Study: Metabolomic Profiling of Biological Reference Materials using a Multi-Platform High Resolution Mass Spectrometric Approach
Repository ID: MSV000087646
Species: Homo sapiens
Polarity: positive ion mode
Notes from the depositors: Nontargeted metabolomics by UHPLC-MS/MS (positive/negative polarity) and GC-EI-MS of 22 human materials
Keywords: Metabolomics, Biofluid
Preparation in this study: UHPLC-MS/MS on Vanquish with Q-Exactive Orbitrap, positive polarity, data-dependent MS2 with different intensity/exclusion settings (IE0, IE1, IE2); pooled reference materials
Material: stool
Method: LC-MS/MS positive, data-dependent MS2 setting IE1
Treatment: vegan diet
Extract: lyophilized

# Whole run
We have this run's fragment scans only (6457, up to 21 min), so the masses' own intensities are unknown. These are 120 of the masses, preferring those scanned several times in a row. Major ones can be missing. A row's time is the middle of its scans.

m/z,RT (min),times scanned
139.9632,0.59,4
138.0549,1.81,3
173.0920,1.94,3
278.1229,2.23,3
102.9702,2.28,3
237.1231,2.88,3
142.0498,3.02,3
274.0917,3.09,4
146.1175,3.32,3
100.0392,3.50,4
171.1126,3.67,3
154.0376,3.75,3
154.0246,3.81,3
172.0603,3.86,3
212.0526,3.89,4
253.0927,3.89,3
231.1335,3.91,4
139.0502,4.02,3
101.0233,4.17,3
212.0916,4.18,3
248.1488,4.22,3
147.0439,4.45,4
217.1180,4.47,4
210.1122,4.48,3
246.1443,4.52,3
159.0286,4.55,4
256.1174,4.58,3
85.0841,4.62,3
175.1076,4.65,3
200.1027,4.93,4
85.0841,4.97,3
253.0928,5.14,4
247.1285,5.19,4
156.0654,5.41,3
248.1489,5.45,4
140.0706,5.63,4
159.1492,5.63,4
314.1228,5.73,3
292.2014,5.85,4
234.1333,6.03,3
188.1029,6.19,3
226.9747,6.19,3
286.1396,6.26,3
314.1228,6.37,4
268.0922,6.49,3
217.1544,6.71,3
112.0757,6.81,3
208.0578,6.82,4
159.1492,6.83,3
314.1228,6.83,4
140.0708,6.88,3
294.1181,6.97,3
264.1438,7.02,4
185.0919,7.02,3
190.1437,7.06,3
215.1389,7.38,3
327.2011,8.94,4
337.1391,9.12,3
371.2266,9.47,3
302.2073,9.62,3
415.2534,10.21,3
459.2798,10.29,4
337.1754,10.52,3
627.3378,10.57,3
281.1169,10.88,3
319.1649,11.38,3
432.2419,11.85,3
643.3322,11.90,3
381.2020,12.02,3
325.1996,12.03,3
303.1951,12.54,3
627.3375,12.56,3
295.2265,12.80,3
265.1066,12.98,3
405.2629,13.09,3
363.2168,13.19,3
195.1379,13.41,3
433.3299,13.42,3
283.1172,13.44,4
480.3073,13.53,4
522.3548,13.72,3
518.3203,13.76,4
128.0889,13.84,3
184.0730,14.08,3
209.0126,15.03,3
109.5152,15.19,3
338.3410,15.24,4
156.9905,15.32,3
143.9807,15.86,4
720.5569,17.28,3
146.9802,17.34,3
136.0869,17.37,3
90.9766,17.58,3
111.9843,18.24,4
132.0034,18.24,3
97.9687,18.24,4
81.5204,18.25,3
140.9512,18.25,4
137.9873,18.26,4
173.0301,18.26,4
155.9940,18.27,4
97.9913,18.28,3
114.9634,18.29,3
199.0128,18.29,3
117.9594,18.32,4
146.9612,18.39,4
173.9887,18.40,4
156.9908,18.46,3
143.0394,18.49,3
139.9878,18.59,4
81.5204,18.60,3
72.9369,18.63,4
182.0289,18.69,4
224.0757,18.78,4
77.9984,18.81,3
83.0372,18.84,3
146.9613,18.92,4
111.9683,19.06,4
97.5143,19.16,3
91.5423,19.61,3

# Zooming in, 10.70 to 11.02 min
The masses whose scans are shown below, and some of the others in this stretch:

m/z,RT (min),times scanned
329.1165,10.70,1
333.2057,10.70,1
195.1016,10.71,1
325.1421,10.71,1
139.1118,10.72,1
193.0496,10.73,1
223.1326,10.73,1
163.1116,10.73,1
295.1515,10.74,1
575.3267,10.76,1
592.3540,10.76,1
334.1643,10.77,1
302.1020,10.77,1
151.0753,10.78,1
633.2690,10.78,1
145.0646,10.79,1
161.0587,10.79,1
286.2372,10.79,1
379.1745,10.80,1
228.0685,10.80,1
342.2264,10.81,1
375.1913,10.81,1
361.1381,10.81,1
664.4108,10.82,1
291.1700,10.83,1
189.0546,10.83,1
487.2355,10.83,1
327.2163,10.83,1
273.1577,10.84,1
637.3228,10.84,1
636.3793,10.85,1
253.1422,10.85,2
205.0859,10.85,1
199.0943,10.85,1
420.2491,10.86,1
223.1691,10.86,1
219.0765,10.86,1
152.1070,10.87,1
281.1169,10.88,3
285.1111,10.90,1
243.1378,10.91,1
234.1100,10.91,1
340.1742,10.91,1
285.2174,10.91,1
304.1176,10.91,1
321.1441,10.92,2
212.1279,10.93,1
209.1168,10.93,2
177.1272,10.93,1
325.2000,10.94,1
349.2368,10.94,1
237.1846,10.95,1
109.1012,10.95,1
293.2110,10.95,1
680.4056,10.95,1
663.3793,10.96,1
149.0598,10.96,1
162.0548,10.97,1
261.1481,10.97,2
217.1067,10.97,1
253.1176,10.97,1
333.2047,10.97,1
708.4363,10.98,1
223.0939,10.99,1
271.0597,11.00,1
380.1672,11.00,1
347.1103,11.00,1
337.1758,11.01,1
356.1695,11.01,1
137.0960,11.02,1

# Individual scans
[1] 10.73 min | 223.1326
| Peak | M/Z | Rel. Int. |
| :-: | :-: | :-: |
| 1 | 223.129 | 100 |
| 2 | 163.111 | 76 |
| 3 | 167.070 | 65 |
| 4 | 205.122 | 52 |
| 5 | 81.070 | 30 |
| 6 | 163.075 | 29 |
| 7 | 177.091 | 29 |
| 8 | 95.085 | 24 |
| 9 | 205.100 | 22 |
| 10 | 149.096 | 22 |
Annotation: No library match. Formula: undetermined. Losses from the precursor: H2O to 205.122, C2H6O to 177.091, C4H8 to 167.070, C2H4O2 to 163.111. By mass alone: 163.111 C11H15O+, 149.096 C10H13O+, 95.085 C7H11+, 81.070 C6H9+.

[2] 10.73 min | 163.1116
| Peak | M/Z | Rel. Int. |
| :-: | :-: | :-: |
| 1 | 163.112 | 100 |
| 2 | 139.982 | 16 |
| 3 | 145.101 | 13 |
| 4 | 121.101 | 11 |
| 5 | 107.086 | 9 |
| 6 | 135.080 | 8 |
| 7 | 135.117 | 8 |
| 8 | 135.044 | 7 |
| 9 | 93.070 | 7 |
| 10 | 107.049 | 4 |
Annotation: Composition C11H15O+; not identified further.
Peaks: 93.070 = C7H9+ loss of C4H6O; 107.049 = C7H7O+ loss of C4H8; 107.086 = C8H11+ loss of C3H4O; 121.101 = C9H13+ loss of C2H2O; 135.080 = C9H11O+ loss of C2H4; 135.117 = C10H15+ loss of CO; 145.101 = C11H13+ loss of H2O; 163.112 = C11H15O+ precursor

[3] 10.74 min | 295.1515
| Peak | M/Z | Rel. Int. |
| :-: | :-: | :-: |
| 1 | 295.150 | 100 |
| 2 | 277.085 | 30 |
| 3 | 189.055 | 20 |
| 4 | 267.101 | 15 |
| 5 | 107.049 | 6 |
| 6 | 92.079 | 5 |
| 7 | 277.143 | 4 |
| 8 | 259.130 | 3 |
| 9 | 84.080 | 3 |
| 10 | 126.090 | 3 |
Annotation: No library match. Formula: undetermined. Losses from the precursor: 2 H2O to 259.130. By mass alone: 84.080 C5H10N+.

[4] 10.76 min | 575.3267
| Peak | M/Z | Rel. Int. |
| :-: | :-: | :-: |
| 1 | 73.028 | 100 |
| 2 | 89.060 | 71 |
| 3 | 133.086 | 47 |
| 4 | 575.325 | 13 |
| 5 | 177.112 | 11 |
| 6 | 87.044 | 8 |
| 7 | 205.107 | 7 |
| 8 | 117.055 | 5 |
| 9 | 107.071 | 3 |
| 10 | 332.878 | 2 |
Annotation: Composition C25H51O14+; not identified further. Likely class: Carboxylic acids and derivatives.
Peaks: 73.028 = C3H5O2+; 87.044 = C4H7O2+; 89.060 = C4H9O2+; 117.055 = C5H9O3+; 133.086 = C6H13O3+; 177.112 = C8H17O4+; 205.107 = C9H17O5+; 575.325 = C25H51O14+ precursor

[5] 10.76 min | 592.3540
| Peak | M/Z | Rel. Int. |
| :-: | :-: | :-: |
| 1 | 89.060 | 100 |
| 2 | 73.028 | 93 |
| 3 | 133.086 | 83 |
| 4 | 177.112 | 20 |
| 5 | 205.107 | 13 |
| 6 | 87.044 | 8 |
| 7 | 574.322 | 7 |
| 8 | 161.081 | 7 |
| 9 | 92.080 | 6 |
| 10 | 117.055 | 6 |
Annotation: Ion C25H54NO14+, likely [M+NH4]+ of C25H50O14; structure open. Likely class: Carboxylic acids and derivatives.
Peaks: 73.028 = C3H5O2+; 87.044 = C4H7O2+; 89.060 = C4H9O2+; 117.055 = C5H9O3+; 133.086 = C6H13O3+; 161.081 = C7H13O4+; 177.112 = C8H17O4+; 205.107 = C9H17O5+
Candidates for C25H50O14 [M+NH4]+, with the chance of each: O=COCCOCCOCCOCCOCCOCCOCCOCCOCCOCCOCCOCCO (in silico): 0.19; COC(=O)COCCOCCOCCOCCOCCOCCOCCOCCOCCOCCOCCO: 0.05; O=C(O)CCOCCOCCOCCOCCOCCOCCOCCOCCOCCOCCOCCO: 0.04; none of these: 0.72

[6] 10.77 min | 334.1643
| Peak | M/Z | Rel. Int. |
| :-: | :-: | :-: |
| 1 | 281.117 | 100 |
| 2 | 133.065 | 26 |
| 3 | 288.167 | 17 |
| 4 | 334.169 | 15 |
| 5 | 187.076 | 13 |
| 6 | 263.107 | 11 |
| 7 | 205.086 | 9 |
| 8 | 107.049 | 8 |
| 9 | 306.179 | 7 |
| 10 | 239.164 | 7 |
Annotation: Ion C18H24NO5+, likely [M+NH4]+ of C18H20O5; structure open.
Peaks: 107.049 = C7H7O+; 133.065 = C9H9O+; 187.076 = C12H11O2+; 205.086 = C12H13O3+; 263.107 = C18H15O2+; 281.117 = C18H17O3+ loss of 2 H2O + NH3

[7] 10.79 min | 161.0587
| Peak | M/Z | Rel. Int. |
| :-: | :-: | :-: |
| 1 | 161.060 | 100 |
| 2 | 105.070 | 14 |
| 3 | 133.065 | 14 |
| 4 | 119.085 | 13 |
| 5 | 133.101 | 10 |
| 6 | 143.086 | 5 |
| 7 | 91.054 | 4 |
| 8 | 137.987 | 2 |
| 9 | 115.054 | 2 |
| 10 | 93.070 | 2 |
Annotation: Composition C10H9O2+; not identified further.

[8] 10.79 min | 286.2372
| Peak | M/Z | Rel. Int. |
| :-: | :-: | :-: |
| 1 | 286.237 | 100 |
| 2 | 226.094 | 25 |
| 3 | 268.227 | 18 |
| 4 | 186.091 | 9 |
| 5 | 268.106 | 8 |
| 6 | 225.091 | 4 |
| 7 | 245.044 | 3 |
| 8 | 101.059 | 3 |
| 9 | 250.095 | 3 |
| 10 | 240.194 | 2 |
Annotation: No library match. Formula: undetermined. Losses from the precursor: H2O to 268.227. By mass alone: 101.059 C5H9O2+.

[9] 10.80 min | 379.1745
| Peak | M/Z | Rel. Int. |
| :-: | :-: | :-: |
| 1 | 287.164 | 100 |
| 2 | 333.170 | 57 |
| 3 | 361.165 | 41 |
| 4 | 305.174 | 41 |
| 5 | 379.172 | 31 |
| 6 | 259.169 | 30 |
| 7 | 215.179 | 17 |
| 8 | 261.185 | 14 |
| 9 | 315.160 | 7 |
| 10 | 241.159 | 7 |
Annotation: Ion C20H27O7+, likely [M+H]+ of C20H26O7; structure open.
Peaks: 215.179 = C16H23+; 241.159 = C17H21O+; 259.169 = C17H23O2+; 261.185 = C17H25O2+; 287.164 = C18H23O3+ loss of C2H4O4; 305.174 = C18H25O4+ loss of C2H2O3; 315.160 = C19H23O4+ loss of CH2O2 + H2O; 333.170 = C19H25O5+ loss of CH2O2; 361.165 = C20H25O6+ loss of H2O; 379.172 = C20H27O7+ precursor
Candidates for C20H26O7 [M+H]+, with the chance of each: gibberellin A17, C=C1CC23CC1(O)CCC2C1(C(=O)O)CCCC(C)(C(=O)O)C1C3C(=O)O: 0.08; Viburspiran, CCCCCC1C2C(=O)OC(=O)C23CCC12C(=O)OC(=O)C2CC(C)C3O: 0.08; none of these: 0.84

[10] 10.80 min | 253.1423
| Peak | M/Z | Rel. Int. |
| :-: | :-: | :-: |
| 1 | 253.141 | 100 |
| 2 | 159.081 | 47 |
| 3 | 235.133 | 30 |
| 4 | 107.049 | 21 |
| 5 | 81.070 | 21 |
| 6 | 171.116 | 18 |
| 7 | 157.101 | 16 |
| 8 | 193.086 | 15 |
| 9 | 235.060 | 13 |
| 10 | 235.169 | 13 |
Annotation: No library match. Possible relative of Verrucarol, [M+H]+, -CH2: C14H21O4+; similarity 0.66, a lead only. Formula candidates: C14H21O4+ 0.87. The first would be C14H20O4 as [M+H]+. If C14H21O4+: assigned product ions: 235.133 C14H19O3+, 193.086 C11H13O3+, 171.116 C13H15+, 159.081 C11H11O+, 157.101 C12H13+, 107.049 C7H7O+, 81.070 C6H9+. Losses from the precursor: H2O to 235.133.

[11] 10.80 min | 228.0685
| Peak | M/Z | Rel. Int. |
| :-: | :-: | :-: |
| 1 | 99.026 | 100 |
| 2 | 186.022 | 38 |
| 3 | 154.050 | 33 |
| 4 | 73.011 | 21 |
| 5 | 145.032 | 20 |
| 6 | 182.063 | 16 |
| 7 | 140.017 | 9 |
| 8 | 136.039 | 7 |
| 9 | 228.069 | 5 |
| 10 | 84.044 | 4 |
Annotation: Composition C10H14NO3S+; not identified further. Likely class: Carboxylic acids and derivatives.
Peaks: 73.011 = C3H5S+; 84.044 = C4H6NO+; 99.026 = C5H7S+; 136.039 = C7H6NO2+ loss of C3H8OS; 140.017 = C6H6NOS+ loss of C4H8O2; 145.032 = C6H9O2S+ loss of C4H5NO; 154.050 = C7H8NO3+ loss of C3H6S; 182.063 = C9H12NOS+ loss of CH2O2; 186.022 = C7H8NO3S+ loss of C3H6; 228.069 = C10H14NO3S+ precursor

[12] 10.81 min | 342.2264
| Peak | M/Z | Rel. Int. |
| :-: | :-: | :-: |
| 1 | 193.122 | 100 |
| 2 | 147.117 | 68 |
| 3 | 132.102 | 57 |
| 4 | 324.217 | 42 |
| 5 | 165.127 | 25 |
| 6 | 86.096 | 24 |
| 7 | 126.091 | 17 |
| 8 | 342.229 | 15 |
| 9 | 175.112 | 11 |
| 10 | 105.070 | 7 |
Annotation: Ion C18H32NO5+, likely [M+H]+ of C18H31NO5; structure open. Likely class: Carboxylic acids and derivatives.
Peaks: 86.096 = C5H12N+; 105.070 = C8H9+; 126.091 = C7H12NO+; 132.102 = C6H14NO2+; 147.117 = C11H15+; 165.127 = C11H17O+; 175.112 = C12H15O+; 193.122 = C12H17O2+; 324.217 = C18H30NO4+ loss of H2O; 342.229 = C18H32NO5+ precursor

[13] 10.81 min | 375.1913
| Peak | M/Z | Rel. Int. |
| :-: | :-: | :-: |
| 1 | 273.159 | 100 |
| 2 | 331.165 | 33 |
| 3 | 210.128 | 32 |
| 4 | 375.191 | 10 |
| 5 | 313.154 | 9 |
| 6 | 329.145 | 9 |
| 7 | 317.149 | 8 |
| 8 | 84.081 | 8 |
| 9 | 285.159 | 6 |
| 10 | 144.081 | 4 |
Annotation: Ion C20H27N2O5+, likely [M+H]+ of C20H26N2O5; structure open.
Peaks: 84.081 = C5H10N+; 144.081 = C10H10N+; 210.128 = C15H16N+; 273.159 = C16H21N2O2+; 285.159 = C17H21N2O2+ loss of C3H6O3; 313.154 = C18H21N2O3+ loss of C2H6O2; 317.149 = C17H21N2O4+ loss of C3H6O; 331.165 = C18H23N2O4+ loss of C2H4O; 375.191 = C20H27N2O5+ precursor

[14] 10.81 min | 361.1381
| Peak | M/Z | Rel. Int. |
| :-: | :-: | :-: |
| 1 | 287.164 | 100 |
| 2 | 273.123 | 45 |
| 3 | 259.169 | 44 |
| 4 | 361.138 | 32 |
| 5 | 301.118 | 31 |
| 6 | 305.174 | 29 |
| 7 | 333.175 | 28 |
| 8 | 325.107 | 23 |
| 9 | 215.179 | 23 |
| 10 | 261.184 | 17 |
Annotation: Best ion formula, uncertain: C18H21N2O6+. A better scan would help confirm this. Some main peaks are unassigned, so the spectrum may be mixed.

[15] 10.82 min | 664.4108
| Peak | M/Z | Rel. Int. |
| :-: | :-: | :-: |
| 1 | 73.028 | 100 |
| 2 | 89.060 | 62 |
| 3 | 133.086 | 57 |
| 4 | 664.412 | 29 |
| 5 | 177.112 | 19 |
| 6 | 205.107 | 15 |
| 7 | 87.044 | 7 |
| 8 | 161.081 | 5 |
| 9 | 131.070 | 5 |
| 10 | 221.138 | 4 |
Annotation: Ion C29H62NO15+, likely [M+NH4]+ of C29H58O15; structure open.
Peaks: 73.028 = C3H5O2+; 87.044 = C4H7O2+; 89.060 = C4H9O2+; 131.070 = C6H11O3+; 133.086 = C6H13O3+; 161.081 = C7H13O4+; 177.112 = C8H17O4+; 205.107 = C9H17O5+; 664.412 = C29H62NO15+ precursor
Candidates for C29H58O15 [M+NH4]+, with the chance of each: CCOC(=O)CCOCCOCCOCCOCCOCCOCCOCCOCCOCCOCCOCCOCCO: 0.14; CC1(C)OCC(COCOCCOCCOCCOCCOCCOCCOCCOCCOCCOCCOCCO)O1: 0.07; OCCOCCOCCOCCOCCOCCOCCOCCOCCOCCOCCOCCOCCOCC1CO1: 0.04; none of these: 0.75

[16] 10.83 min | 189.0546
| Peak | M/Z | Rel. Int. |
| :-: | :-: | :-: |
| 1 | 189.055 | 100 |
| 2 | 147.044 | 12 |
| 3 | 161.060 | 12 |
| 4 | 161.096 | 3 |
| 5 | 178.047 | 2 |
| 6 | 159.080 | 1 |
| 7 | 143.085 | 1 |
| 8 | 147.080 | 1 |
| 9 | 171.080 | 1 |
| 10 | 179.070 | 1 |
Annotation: Composition C11H9O3+; not identified further.
Peaks: 147.044 = C9H7O2+ loss of C2H2O; 161.060 = C10H9O2+ loss of CO

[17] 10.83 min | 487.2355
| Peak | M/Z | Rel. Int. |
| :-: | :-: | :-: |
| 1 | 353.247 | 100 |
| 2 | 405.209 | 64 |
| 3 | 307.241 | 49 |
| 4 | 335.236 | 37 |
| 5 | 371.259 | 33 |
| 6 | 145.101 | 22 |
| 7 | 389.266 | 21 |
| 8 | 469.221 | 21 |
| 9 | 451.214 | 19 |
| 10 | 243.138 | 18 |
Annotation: Ion C24H39O8S+, likely [M+H]+ of C24H38O8S; structure open.

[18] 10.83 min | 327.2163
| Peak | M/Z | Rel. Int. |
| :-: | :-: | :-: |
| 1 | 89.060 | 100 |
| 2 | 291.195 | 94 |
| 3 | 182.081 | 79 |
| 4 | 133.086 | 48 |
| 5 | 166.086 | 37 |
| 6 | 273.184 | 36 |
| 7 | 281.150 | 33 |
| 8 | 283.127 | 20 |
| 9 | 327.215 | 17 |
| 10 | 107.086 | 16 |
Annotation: Best ion formula, uncertain: C18H31O5+.
Peaks: 107.086 = C8H11+; 273.184 = C18H25O2+ loss of 3 H2O; 291.195 = C18H27O3+ loss of 2 H2O; 327.215 = C18H31O5+ precursor

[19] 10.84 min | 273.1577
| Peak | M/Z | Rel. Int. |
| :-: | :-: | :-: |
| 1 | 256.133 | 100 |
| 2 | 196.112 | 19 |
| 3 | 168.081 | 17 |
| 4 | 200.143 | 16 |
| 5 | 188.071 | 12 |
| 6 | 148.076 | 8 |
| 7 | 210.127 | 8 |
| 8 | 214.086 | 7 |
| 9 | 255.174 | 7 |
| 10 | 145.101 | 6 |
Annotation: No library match. Formula: undetermined. By mass alone: 145.101 C11H13+.

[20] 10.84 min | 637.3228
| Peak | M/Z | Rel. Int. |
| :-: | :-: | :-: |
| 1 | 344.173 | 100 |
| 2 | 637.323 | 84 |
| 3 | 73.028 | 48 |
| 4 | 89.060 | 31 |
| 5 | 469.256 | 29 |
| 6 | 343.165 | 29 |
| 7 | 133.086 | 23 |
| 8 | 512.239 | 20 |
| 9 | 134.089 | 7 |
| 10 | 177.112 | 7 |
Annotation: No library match. Formula: undetermined. By mass alone: 133.086 C6H13O3+, 89.060 C4H9O2+, 73.028 C3H5O2+. Possible markers: 133.086 (polyethylene glycol unit), 89.060 (polyethylene glycol unit).

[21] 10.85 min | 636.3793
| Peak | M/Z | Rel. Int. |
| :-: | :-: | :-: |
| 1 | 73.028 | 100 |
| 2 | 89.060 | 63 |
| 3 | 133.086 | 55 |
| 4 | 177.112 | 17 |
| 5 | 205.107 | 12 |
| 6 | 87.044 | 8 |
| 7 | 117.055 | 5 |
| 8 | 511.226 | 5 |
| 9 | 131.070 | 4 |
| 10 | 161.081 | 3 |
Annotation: Ion C27H58NO15+, likely [M+NH4]+ of C27H54O15; structure open.
Peaks: 73.028 = C3H5O2+; 87.044 = C4H7O2+; 89.060 = C4H9O2+; 117.055 = C5H9O3+; 133.086 = C6H13O3+; 177.112 = C8H17O4+; 205.107 = C9H17O5+
Candidates for C27H54O15 [M+NH4]+, with the chance of each: O=C(O)CCOCCOCCOCCOCCOCCOCCOCCOCCOCCOCCOCCOCCO: 0.16; O=COCCOCCOCCOCCOCCOCCOCCOCCOCCOCCOCCOCCOCCO (in silico): 0.11; COC(=O)COCCOCCOCCOCCOCCOCCOCCOCCOCCOCCOCCOCCO: 0.07; none of these: 0.66

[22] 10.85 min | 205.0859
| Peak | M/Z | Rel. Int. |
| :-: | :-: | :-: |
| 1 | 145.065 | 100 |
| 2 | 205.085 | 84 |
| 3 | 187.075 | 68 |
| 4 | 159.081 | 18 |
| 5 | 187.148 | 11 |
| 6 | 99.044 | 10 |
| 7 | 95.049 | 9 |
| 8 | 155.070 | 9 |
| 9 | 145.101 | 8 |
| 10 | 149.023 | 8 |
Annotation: Composition C12H13O3+; not identified further.
Peaks: 95.049 = C6H7O+; 99.044 = C5H7O2+; 145.065 = C10H9O+ loss of C2H4O2; 149.023 = C8H5O3+ loss of C4H8; 155.070 = C8H11O3+ loss of C4H2; 159.081 = C11H11O+ loss of CH2O2; 187.075 = C12H11O2+ loss of H2O; 205.085 = C12H13O3+ precursor

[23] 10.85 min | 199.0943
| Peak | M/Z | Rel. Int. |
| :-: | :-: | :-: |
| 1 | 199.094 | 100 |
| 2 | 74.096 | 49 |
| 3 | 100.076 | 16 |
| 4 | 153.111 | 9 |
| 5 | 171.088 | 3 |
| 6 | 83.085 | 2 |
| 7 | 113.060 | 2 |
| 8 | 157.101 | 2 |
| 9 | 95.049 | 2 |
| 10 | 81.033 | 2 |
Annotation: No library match. Formula: undetermined.

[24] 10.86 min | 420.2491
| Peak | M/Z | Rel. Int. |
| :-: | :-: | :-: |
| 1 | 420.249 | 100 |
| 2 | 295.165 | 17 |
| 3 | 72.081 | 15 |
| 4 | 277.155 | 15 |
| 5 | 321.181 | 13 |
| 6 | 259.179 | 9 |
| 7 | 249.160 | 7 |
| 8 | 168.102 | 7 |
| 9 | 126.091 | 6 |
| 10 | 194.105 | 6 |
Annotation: Composition C22H34N3O5+; not identified further.
Peaks: 72.081 = C4H10N+; 126.091 = C7H12NO+; 168.102 = C9H14NO2+; 194.105 = C10H14N2O2+•; 249.160 = C14H21N2O2+; 259.179 = C16H23N2O+; 277.155 = C15H21N2O3+; 295.165 = C15H23N2O4+; 321.181 = C17H25N2O4+ loss of C5H9NO; 420.249 = C22H34N3O5+ precursor

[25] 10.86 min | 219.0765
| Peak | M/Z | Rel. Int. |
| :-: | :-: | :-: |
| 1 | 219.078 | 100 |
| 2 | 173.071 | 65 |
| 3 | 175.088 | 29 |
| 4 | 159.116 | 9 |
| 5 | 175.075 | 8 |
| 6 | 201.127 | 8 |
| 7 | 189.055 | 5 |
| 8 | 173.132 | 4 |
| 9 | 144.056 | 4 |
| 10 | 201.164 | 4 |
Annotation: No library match. Formula: undetermined. Losses from the precursor: CO2 to 175.088, CH2O2 to 173.071.

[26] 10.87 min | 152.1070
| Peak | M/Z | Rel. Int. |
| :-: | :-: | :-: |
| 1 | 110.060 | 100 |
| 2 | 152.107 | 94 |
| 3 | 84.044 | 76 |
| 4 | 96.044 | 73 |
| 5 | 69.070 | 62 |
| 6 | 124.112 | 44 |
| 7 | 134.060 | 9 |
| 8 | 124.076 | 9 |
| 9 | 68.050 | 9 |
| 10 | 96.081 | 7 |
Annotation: Composition C9H14NO+; not identified further.
Peaks: 68.050 = C4H6N+ loss of C5H8O; 69.070 = C5H9+ loss of C4H5NO; 84.044 = C4H6NO+ loss of C5H8; 96.044 = C5H6NO+ loss of C4H8; 96.081 = C6H10N+ loss of C3H4O; 110.060 = C6H8NO+ loss of C3H6; 124.076 = C7H10NO+ loss of C2H4; 124.112 = C8H14N+ loss of CO; 152.107 = C9H14NO+ precursor

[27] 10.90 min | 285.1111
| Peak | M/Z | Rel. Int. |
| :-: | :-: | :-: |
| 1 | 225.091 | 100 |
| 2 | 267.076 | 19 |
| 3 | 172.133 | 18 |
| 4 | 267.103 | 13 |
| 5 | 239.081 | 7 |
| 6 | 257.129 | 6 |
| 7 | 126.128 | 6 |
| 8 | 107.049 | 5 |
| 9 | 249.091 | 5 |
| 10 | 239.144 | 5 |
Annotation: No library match. Formula candidates: C12H18ClN4O2+ 0.23. Losses from the precursor: C2H4O2 to 225.091. By mass alone: 126.128 C8H16N+, 107.049 C7H7O+.

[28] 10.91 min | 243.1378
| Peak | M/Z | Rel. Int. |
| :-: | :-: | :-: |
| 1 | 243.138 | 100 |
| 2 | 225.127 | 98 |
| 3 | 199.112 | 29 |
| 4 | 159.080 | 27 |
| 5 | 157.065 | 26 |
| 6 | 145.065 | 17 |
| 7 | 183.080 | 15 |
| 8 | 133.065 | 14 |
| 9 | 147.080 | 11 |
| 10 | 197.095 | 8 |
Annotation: Composition C16H19O2+; not identified further.
Peaks: 133.065 = C9H9O+; 145.065 = C10H9O+ loss of C6H10O; 147.080 = C10H11O+ loss of C6H8O; 157.065 = C11H9O+ loss of C5H10O; 159.080 = C11H11O+ loss of C5H8O; 183.080 = C13H11O+ loss of C3H8O; 197.095 = C14H13O+ loss of C2H6O; 199.112 = C14H15O+ loss of C2H4O; 225.127 = C16H17O+ loss of H2O; 243.138 = C16H19O2+ precursor

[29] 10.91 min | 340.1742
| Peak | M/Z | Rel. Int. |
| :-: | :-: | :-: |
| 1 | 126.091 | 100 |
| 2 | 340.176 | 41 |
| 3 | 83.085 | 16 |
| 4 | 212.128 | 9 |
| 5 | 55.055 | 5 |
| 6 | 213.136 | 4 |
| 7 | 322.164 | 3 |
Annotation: Best ion formula, uncertain: C17H26NO6+.
Peaks: 55.055 = C4H7+; 83.085 = C6H11+; 126.091 = C7H12NO+; 212.128 = C11H18NO3+; 340.176 = C17H26NO6+ precursor

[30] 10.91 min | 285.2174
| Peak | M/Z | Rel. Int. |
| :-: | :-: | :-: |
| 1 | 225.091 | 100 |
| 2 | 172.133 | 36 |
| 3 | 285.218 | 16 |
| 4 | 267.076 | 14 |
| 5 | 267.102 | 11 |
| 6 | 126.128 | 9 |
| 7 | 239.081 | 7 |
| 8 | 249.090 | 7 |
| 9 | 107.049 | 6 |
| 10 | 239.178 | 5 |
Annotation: Composition C15H29N2O3+; not identified further. A better scan would help confirm this. Some main peaks are unassigned, so the spectrum may be mixed.

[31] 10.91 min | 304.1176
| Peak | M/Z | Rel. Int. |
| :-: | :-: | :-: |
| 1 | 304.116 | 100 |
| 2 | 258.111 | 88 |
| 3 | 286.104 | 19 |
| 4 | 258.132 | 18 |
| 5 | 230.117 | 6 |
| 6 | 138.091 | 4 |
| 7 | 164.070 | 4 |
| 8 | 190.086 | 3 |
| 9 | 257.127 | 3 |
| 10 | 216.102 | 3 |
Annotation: Composition C16H18NO5+; not identified further.

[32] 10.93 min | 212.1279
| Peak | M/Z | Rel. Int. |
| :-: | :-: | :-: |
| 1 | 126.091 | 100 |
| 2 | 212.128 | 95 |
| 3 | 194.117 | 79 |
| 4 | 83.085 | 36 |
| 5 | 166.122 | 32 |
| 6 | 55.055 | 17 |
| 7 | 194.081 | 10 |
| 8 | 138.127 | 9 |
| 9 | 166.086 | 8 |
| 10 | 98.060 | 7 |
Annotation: Composition C11H18NO3+; not identified further.
Peaks: 55.055 = C4H7+; 83.085 = C6H11+; 98.060 = C5H8NO+; 126.091 = C7H12NO+ loss of C4H6O2; 138.127 = C9H16N+ loss of C2H2O3; 166.086 = C9H12NO2+ loss of C2H6O; 166.122 = C10H16NO+ loss of CH2O2; 194.117 = C11H16NO2+ loss of H2O; 212.128 = C11H18NO3+ precursor

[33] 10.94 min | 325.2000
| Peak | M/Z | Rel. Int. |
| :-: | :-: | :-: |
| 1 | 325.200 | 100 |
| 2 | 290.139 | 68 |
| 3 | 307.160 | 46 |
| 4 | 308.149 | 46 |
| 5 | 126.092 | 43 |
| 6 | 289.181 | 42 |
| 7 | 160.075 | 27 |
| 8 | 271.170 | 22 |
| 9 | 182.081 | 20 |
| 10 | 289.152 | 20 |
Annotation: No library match. Formula: undetermined. By mass alone: 126.092 C7H12NO+.

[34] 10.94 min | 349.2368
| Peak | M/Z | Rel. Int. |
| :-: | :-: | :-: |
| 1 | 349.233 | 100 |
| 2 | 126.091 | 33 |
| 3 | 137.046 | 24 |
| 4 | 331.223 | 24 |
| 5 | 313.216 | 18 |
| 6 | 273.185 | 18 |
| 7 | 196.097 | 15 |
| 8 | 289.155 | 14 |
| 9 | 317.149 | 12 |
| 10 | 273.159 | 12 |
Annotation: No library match. Formula: undetermined. Losses from the precursor: 2 H2O to 313.216. By mass alone: 137.046 C5H5N4O+, 126.091 C7H12NO+.

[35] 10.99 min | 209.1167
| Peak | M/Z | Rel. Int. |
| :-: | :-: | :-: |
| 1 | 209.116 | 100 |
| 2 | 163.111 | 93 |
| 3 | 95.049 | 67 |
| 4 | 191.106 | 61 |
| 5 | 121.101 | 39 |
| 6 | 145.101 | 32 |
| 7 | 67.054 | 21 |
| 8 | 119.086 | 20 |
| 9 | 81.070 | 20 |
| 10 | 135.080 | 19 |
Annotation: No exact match. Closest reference: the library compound, CC(C(=O)O)=C1CCC2(C)CCC(=O)C(C)C2C1=O ([M+H]+ 265.1434), shifted by -56.0262 (-C3H4O). Formula C12H16O3, [M+H]+. The link is tentative.
Peaks: 67.054 = C5H7+; 81.070 = C6H9+; 95.049 = C6H7O+; 119.086 = C9H11+ loss of C3H6O3; 121.101 = C9H13+ loss of C3H4O3; 135.080 = C9H11O+ loss of C3H6O2; 145.101 = C11H13+ loss of CH2O2 + H2O; 163.111 = C11H15O+ loss of CH2O2; 191.106 = C12H15O2+ loss of H2O; 209.116 = C12H17O3+ precursor

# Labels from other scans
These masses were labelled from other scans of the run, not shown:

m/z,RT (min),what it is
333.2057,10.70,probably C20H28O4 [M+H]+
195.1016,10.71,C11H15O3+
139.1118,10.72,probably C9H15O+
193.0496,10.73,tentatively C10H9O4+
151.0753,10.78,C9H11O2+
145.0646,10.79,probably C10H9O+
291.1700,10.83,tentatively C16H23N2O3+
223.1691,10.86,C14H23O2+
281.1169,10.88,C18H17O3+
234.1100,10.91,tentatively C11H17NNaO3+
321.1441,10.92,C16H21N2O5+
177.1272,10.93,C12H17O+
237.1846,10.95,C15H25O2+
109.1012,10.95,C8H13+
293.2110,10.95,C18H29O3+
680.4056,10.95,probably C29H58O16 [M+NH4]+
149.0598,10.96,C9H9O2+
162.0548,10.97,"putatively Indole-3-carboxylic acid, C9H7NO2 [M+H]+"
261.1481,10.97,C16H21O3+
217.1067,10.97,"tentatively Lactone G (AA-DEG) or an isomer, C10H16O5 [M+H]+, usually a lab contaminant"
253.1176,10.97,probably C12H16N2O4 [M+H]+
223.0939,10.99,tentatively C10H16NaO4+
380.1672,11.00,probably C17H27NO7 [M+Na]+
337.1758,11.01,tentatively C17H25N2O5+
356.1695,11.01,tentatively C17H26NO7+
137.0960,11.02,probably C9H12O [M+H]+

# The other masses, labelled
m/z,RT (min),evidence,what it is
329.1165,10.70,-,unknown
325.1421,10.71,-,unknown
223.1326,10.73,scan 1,unknown
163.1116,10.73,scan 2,C11H15O+
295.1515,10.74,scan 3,unknown
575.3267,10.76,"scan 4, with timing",probably [M+H]+ of the molecule that gives 592.3540 (C25H50O14)
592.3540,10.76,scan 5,probably C25H50O14 [M+NH4]+
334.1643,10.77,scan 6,probably C18H20O5 [M+NH4]+
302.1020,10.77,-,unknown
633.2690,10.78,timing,probably [2M+H]+ of the molecule that gives 334.1643 (C18H20O5)
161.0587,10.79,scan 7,probably C10H9O2+
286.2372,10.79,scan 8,unknown
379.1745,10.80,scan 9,probably C20H26O7 [M+H]+
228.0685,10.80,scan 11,C10H14NO3S+
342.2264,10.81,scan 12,probably C18H31NO5 [M+H]+
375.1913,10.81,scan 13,probably C20H26N2O5 [M+H]+
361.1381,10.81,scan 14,tentatively C18H21N2O6+ (the spectrum may be mixed)
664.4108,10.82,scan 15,probably C29H58O15 [M+NH4]+
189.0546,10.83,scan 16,C11H9O3+
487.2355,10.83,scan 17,probably C24H38O8S [M+H]+
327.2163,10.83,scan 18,tentatively C18H31O5+
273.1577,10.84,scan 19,unknown
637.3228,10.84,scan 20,unknown
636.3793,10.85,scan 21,probably C27H54O15 [M+NH4]+
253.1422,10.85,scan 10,unknown
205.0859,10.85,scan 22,C12H13O3+
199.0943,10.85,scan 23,unknown
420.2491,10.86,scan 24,C22H34N3O5+
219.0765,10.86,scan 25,unknown
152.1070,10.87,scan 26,C9H14NO+
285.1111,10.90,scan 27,unknown
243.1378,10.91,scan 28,C16H19O2+
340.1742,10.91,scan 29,tentatively C17H26NO6+
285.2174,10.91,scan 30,probably C15H29N2O3+ (the spectrum may be mixed)
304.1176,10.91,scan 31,probably C16H18NO5+
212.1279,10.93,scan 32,C11H18NO3+
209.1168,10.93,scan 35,probably C12H16O3 [M+H]+
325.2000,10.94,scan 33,unknown
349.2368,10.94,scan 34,unknown
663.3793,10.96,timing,probably [M+H]+ of the molecule that gives 680.4056 (C29H58O16)
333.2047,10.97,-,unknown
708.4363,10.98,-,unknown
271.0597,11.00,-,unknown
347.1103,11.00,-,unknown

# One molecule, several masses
- At 10.76 min, 2 masses probably come from one molecule, C25H50O14: 592.3540 [M+NH4]+ and 575.3267 [M+H]+.
- At 10.77 min, 2 masses probably come from one molecule, C18H20O5: 334.1643 [M+NH4]+ and 633.2690 [2M+H]+.
- At 10.95 min, 2 masses probably come from one molecule, C29H58O16: 680.4056 [M+NH4]+ and 663.3793 [M+H]+.